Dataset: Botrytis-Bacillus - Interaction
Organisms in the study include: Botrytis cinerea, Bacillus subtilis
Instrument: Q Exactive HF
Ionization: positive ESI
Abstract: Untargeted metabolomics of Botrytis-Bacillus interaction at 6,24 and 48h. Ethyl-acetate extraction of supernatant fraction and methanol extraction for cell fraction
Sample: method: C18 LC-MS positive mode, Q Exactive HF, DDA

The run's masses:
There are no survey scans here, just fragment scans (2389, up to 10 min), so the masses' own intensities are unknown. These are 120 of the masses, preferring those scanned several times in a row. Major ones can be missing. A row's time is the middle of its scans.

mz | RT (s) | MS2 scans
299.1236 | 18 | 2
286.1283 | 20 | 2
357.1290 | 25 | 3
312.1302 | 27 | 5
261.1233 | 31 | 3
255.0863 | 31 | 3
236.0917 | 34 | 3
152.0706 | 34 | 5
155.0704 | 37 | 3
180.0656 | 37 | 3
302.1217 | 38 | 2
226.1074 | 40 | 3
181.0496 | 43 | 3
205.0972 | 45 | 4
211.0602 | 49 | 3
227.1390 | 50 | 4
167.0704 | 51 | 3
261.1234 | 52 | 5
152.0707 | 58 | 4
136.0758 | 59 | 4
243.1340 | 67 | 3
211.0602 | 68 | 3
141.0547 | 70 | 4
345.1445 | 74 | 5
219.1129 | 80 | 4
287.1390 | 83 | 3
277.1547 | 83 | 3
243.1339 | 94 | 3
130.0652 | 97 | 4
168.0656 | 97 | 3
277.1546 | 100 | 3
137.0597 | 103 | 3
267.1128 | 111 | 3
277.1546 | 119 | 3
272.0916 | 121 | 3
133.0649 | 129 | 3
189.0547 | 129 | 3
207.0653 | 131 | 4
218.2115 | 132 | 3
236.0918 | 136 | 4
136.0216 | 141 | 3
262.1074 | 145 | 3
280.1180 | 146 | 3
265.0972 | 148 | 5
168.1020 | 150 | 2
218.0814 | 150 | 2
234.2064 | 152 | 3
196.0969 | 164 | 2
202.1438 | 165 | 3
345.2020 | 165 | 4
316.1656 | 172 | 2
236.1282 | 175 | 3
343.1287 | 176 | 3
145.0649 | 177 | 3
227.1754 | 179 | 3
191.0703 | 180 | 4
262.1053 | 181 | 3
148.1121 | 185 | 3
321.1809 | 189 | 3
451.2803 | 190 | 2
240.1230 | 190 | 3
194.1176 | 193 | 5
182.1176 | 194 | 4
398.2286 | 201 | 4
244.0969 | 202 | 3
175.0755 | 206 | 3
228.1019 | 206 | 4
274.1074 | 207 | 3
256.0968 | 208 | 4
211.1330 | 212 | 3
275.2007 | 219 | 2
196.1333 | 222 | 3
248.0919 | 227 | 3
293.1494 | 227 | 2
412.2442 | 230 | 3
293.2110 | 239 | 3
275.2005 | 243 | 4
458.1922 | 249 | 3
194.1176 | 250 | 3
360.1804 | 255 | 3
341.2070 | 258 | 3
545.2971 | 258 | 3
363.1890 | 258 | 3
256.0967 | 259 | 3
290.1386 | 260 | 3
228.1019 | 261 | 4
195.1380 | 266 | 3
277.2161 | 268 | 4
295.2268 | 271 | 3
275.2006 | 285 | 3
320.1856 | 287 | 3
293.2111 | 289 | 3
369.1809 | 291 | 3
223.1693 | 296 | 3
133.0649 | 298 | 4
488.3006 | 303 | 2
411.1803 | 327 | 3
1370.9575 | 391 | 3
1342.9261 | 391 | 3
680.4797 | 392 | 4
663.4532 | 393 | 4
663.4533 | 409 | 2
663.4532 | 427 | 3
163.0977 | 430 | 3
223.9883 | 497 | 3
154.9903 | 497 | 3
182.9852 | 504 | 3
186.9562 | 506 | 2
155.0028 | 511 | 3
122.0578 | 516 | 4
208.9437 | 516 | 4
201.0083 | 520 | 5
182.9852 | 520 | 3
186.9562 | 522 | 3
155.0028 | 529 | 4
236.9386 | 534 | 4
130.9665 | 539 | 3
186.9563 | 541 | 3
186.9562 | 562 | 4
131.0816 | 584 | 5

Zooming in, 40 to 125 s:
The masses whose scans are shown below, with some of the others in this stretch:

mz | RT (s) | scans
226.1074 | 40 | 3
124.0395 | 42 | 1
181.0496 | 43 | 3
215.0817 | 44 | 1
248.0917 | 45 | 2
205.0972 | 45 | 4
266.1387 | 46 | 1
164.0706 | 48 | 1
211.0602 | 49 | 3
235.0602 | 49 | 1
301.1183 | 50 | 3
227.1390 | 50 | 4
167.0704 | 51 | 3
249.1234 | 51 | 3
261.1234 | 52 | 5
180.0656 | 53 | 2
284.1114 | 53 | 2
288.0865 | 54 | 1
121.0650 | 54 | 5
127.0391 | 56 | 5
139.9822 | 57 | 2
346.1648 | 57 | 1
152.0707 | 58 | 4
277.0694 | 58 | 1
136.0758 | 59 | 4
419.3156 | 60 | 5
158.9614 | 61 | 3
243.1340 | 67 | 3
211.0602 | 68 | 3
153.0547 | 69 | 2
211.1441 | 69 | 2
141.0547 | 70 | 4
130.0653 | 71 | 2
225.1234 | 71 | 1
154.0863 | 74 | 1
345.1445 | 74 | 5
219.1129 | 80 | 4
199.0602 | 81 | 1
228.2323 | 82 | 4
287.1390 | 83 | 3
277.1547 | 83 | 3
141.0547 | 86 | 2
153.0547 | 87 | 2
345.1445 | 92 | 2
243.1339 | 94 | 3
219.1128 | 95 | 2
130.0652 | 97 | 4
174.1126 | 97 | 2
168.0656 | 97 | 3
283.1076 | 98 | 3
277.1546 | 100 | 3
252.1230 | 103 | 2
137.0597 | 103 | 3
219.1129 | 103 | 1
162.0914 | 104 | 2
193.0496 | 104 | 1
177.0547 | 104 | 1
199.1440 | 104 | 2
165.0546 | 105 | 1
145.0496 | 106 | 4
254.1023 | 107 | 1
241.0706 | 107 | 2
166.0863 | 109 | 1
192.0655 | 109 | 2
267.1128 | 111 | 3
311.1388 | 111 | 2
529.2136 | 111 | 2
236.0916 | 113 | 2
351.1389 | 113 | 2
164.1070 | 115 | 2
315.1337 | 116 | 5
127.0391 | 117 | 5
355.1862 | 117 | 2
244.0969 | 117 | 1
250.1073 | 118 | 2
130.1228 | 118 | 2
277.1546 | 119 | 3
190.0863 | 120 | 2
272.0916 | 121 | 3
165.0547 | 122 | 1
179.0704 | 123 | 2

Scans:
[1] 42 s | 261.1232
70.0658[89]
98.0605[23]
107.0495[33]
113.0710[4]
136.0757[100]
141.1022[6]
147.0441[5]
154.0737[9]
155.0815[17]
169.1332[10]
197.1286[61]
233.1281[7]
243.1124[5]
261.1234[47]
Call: Putatively cyclo(tyrosyl-prolyl) (C14H16N2O3, [M+H]+): O=C1C(Cc2ccc(O)cc2)N=C(O)C2CCCN12. Compound class: Carboxylic acids and derivatives.

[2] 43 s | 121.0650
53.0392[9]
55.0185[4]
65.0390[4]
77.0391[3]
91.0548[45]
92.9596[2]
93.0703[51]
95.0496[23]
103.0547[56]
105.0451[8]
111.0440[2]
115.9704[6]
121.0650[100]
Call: Composition C8H9O+; not identified further. Confidence 1.00.

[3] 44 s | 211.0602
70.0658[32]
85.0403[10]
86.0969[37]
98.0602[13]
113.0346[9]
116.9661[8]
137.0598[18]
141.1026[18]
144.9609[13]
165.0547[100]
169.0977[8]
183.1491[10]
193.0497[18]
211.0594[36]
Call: Neutral losses: H2O to 193.0497, CH2O2 to 165.0547, C2H2O3 to 137.0598. Small ions: 85.0403 C3H5N2O+. Formula: undetermined. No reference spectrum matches.

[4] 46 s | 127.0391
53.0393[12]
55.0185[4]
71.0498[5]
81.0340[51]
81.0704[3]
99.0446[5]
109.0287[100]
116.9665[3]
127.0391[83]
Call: Composition C6H7O3+; not identified further. Confidence 1.00.

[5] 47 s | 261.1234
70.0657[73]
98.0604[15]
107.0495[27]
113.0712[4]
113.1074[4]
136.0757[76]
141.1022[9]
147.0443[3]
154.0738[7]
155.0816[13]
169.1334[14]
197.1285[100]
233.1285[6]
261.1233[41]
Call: Formula C14H16N2O3, ion [M+H]+. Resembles cyclo(tyrosyl-prolyl) (O=C1C(Cc2ccc(O)cc2)N=C(O)C2CCCN12) but not peak for peak; possibly an isomer.

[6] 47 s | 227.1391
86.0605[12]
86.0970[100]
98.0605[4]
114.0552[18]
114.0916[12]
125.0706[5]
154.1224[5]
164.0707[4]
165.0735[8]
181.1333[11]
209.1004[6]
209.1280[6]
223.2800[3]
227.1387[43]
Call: Ion C11H19N2O3+, likely [M+H]+ of C11H18N2O3; structure open. Confidence 0.82. Class: Carboxylic acids and derivatives.
Ranked candidates for C11H18N2O3 [M+H]+: cyclo(L-Leu-L-4-Hyp), CC(C)CC1NC(=O)C2CC(O)CN2C1=O 15%; CC(C)CC1NC(=O)C2C(O)CCN2C1=O 11%; CCC(C)C1NC(=O)C2CC(O)CN2C1=O 6%; CCC(C)C1NC(=O)C2C(O)CCN2C1=O 4%; CC(C)CC1N=C(O)C2CCC(O)N2C1=O 3%; not listed 61%

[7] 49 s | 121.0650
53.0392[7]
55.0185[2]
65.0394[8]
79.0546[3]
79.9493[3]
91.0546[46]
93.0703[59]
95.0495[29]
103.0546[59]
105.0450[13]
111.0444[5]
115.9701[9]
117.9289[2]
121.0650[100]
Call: Composition C8H9O+; not identified further. Confidence 1.00.

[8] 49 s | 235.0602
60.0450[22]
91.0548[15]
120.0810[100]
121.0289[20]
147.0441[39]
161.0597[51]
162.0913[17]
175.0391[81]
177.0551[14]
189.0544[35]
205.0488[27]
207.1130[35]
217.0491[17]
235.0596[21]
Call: Neutral losses: H2O to 217.0491, CH2O2 to 189.0544, C2H4O2 to 175.0391, C2H2O3 to 161.0597. Small ions: 91.0548 C7H7+, 60.0450 C2H6NO+. Formula: undetermined. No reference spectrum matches.

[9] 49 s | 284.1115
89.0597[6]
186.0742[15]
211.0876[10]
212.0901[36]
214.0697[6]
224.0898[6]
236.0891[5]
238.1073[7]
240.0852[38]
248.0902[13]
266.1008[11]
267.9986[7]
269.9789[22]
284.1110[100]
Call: Neutral losses: H2O to 266.1008, 2 H2O to 248.0902, CH2O2 to 238.1073, C2H4O2 to 224.0898. Best ion formula, uncertain: C16H15N2O3+. The selected precursor is its M+1 isotope peak.

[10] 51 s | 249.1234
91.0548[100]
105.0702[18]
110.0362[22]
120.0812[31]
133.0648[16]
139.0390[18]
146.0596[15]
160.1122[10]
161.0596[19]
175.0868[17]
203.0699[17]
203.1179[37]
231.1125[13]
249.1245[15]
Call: Ion C13H17N2O3+, likely [M+H]+ of C13H16N2O3; structure open. Confidence 0.85.
Ranked candidates for C13H16N2O3 [M+H]+: 3-benzyl-6-(2-hydroxyethyl)piperazine-2,5-dione, O=C1NC(Cc2ccccc2)C(=O)NC1CCO 24%; 6-benzyl-3-(hydroxymethyl)-3-methylpiperazine-2,5-dione, CC1(CO)NC(=O)C(Cc2ccccc2)NC1=O 4%; not listed 72%

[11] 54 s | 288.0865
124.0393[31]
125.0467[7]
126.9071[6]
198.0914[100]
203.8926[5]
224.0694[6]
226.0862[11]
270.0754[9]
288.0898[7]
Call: Ion C15H14NO5+, likely [M+H]+ of C15H13NO5; structure open. Confidence 0.88.

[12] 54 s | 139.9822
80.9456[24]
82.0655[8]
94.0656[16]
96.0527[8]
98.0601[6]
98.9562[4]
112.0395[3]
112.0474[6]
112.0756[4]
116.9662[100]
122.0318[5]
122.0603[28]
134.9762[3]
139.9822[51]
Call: Reads as inorganic or metal-containing ion. Confidence 0.80.

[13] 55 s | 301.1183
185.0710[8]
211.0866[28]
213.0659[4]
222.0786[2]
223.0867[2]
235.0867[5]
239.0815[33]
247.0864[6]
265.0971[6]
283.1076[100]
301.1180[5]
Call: Neutral losses: H2O to 283.1076. Tentatively 3,4,5-trihydroxy-1-(9H-pyrido[3,4-b]indol-1-yl)pentan-1-one, O=C(CC(O)C(O)CO)c1nccc2c1[nH]c1ccccc12 (C16H16N2O4, [M+H]+). Confidence 0.64.
Ranked candidates for C16H16N2O4 [M+H]+: 3,4,5-trihydroxy-1-(9H-pyrido[3,4-b]indol-1-yl)pentan-1-one, O=C(CC(O)C(O)CO)c1nccc2c1[nH]c1ccccc12 64%; 3,4,5-trihydroxy-2-(9H-pyrido[3,4-b]indol-1-yl)pentanal, O=CC(c1nccc2c1[nH]c1ccccc12)C(O)C(O)CO 3%; not listed 33%

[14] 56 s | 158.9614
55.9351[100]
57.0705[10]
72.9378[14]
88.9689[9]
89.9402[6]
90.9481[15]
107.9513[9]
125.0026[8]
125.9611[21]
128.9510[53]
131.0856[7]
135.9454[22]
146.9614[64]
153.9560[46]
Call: Reads as salt cluster ion. Confidence 0.80.

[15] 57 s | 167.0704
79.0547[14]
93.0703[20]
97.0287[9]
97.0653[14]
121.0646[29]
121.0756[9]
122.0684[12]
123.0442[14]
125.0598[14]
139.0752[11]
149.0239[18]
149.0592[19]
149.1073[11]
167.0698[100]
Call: The ion is best explained as C9H11O3+.

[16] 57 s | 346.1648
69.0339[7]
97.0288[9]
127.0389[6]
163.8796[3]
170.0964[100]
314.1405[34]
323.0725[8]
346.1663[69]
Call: Best ion formula, uncertain: C19H24NO5+. Confidence 0.53.

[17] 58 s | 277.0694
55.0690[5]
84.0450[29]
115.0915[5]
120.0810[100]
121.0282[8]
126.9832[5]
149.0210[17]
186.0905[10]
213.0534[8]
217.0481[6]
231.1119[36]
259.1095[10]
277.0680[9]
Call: Small ions: 121.0282 C7H5O2+, 84.0450 C4H6NO+. Often a marker: 84.0450 (glutamate or glutamine fragment); isomers are possible. Formula: undetermined. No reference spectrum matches.

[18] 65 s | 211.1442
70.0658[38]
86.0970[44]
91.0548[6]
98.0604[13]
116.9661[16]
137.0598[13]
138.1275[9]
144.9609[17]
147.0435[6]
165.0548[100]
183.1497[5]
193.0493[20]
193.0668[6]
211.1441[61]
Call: Composition C11H19N2O2+; not identified further.

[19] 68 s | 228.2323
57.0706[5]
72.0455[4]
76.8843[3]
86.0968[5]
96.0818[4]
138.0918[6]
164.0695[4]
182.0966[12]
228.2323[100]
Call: Best ion formula, uncertain: C14H30NO+. A better scan would help confirm this.

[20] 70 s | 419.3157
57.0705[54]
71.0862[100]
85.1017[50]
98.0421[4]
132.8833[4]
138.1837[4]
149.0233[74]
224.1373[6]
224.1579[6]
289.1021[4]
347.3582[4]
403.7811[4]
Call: Ion C26H43O4+, likely [M+H]+ of C26H42O4; structure open. Confidence 0.96. Class: Benzene and substituted derivatives.

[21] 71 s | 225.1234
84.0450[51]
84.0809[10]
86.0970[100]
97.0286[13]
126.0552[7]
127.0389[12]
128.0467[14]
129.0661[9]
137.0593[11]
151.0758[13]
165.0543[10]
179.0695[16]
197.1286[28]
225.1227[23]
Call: Neutral losses: CO to 197.1286. Best ion formula, uncertain: C11H17N2O3+. A better scan would help confirm this. Confidence 0.82.

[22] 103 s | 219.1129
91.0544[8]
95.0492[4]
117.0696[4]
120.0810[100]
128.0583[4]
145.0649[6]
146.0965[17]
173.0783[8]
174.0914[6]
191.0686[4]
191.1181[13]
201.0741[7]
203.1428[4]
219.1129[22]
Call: Composition C12H15N2O2+; not identified further. Confidence 1.00. Class: Carboxylic acids and derivatives.
Ranked candidates for C12H14N2O2 [M+H]+: Cyclo(L-Phe-Ala), CC1NC(=O)C(Cc2ccccc2)NC1=O 46%; not listed 54%

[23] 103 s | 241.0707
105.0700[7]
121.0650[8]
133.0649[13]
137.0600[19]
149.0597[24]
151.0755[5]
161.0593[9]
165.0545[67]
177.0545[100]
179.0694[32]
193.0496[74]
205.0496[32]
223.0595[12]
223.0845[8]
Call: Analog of Asperochrin F (CC1OC(=O)c2c(ccc(O)c2O)C1O); mass difference +30.0106, +CH2O. Ion C11H13O6+, neutral C11H12O6. The formula is firmer than the structure.

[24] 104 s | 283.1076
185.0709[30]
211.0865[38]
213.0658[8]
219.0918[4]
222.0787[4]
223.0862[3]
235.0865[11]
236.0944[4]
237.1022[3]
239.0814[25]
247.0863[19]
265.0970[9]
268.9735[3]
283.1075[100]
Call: Composition C16H15N2O3+; not identified further. Confidence 1.00.

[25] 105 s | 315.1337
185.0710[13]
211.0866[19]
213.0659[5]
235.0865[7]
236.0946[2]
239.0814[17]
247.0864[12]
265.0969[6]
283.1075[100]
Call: Ion C17H19N2O4+, likely [M+H]+ of C17H18N2O4; structure open. Confidence 0.99. Class: Harmala alkaloids.
Ranked candidates for C17H18N2O4 [M+H]+: COC(CC(=O)c1nccc2c1[nH]c1ccccc12)C(O)CO (in silico) 18%; not listed 82%

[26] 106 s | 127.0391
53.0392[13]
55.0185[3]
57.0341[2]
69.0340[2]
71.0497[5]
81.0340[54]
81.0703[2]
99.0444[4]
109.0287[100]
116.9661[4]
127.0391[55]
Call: Composition C6H7O3+; not identified further. Possibly formed in the source. Confidence 1.00.

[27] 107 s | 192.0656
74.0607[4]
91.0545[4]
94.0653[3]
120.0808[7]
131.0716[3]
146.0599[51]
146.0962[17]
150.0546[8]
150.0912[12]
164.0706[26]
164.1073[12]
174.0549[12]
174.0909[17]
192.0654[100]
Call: Composition C10H10NO3+; not identified further. Confidence 0.99.

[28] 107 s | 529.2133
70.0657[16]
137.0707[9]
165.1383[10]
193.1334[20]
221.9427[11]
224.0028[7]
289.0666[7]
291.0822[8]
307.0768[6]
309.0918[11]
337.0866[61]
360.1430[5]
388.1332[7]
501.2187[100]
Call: Formula only (level 4): C24H26F2N8O4, [M+H]+.

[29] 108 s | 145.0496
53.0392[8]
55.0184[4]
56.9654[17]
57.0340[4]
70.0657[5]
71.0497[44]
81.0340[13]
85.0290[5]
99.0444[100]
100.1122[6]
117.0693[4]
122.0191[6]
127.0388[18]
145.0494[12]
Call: Composition C6H9O4+; not identified further. Possibly formed in the source. Confidence 1.00.

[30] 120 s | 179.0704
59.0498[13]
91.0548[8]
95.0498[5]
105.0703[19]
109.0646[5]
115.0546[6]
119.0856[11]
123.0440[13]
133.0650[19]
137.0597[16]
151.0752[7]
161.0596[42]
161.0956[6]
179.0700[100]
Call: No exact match. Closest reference: 3,4-dihydroxyphenylglycol, OCC(O)c1ccc(O)c(O)c1 ([M+H-H2O]+ 153.0546), shifted by +26.0157 (+C2H2). That gives C10H11O3+. The scaffold is a hypothesis.

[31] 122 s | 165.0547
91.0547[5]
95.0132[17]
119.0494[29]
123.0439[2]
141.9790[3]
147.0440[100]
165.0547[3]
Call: Composition C9H9O3+; not identified further. Confidence 1.00. Class: Cinnamic acids and derivatives.

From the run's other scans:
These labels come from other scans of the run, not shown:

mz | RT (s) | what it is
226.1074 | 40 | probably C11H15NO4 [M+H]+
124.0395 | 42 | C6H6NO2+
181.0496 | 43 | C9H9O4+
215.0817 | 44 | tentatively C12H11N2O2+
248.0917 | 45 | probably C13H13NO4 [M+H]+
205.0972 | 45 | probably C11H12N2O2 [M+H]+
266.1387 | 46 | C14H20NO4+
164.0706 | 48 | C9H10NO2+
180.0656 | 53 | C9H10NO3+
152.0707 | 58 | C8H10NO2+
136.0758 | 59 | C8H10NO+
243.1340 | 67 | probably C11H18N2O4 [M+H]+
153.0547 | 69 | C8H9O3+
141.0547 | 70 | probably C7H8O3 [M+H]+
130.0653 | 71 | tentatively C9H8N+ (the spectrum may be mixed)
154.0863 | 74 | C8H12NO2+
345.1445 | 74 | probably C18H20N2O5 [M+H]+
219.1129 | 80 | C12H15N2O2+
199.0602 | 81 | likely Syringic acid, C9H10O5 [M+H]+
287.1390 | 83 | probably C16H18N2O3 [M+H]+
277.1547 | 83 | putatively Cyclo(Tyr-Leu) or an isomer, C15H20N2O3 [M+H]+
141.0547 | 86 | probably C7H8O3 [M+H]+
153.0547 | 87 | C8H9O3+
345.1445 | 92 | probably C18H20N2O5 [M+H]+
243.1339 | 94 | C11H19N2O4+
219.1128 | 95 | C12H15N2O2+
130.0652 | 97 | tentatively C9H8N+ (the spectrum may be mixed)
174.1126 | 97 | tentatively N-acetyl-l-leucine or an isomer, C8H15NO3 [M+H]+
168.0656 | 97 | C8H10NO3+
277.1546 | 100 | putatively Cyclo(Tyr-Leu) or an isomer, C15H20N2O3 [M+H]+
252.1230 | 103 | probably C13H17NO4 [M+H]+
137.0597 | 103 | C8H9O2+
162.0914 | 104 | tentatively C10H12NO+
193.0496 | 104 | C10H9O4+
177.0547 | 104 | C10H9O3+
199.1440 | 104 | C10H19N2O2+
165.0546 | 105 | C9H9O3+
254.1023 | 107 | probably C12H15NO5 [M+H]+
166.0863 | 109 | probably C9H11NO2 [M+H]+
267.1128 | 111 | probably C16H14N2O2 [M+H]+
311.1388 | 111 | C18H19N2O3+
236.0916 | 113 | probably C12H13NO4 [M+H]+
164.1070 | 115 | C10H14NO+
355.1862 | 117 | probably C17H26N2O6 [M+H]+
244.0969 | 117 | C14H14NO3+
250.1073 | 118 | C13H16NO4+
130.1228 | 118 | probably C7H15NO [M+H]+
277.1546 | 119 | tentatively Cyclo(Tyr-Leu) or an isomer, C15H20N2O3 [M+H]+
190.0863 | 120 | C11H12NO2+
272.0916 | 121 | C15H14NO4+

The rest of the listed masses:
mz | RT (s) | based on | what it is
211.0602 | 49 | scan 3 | no label
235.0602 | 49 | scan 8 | no label
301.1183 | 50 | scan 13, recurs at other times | tentatively 3,4,5-trihydroxy-1-(9H-pyrido[3,4-b]indol-1-yl)pentan-1-one, C16H16N2O4 [M+H]+ (perhaps background, or a peak's tail)
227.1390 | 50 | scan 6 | probably C11H18N2O3 [M+H]+
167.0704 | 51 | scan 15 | C9H11O3+
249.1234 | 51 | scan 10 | probably C13H16N2O3 [M+H]+
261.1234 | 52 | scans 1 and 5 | putatively cyclo(tyrosyl-prolyl), C14H16N2O3 [M+H]+
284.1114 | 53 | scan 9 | perhaps an isotope peak of C16H15N2O3+
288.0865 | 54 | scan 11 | probably C15H13NO5 [M+H]+
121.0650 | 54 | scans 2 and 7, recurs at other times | C8H9O+ (perhaps background, or a peak's tail)
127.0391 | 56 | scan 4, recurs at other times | C6H7O3+ (perhaps background, or a peak's tail)
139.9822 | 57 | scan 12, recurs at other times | probably an inorganic or metal-containing ion (perhaps background, or a peak's tail)
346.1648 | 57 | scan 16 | tentatively C19H24NO5+
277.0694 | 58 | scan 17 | no label
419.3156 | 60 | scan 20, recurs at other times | probably C26H42O4 [M+H]+ (perhaps background, or a peak's tail)
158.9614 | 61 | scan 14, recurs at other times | probably a salt cluster ion (perhaps background, or a peak's tail)
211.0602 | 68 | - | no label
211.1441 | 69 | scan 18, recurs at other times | probably C11H19N2O2+ (perhaps background, or a peak's tail)
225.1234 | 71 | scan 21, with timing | probably [M+H-H2O]+ of the molecule that gives 243.1340 (C11H18N2O4)
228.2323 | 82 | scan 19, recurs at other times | tentatively C14H30NO+ (perhaps background, or a peak's tail)
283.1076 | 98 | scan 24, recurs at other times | C16H15N2O3+ (perhaps background, or a peak's tail)
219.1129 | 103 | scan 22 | C12H15N2O2+
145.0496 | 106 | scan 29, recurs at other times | C6H9O4+ (perhaps background, or a peak's tail)
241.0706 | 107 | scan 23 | C11H13O6+
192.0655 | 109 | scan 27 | C10H10NO3+
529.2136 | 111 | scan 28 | probably C24H26F2N8O4 [M+H]+
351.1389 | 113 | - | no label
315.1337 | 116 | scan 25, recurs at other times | probably C17H18N2O4 [M+H]+ (perhaps background, or a peak's tail)
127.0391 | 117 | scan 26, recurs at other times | C6H7O3+ (perhaps background, or a peak's tail)
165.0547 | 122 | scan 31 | C9H9O3+
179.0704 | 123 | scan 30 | C10H11O3+

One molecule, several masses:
- At 67 s, 2 masses probably come from one molecule, C11H18N2O4: 243.1340 [M+H]+ and 225.1234 [M+H-H2O]+.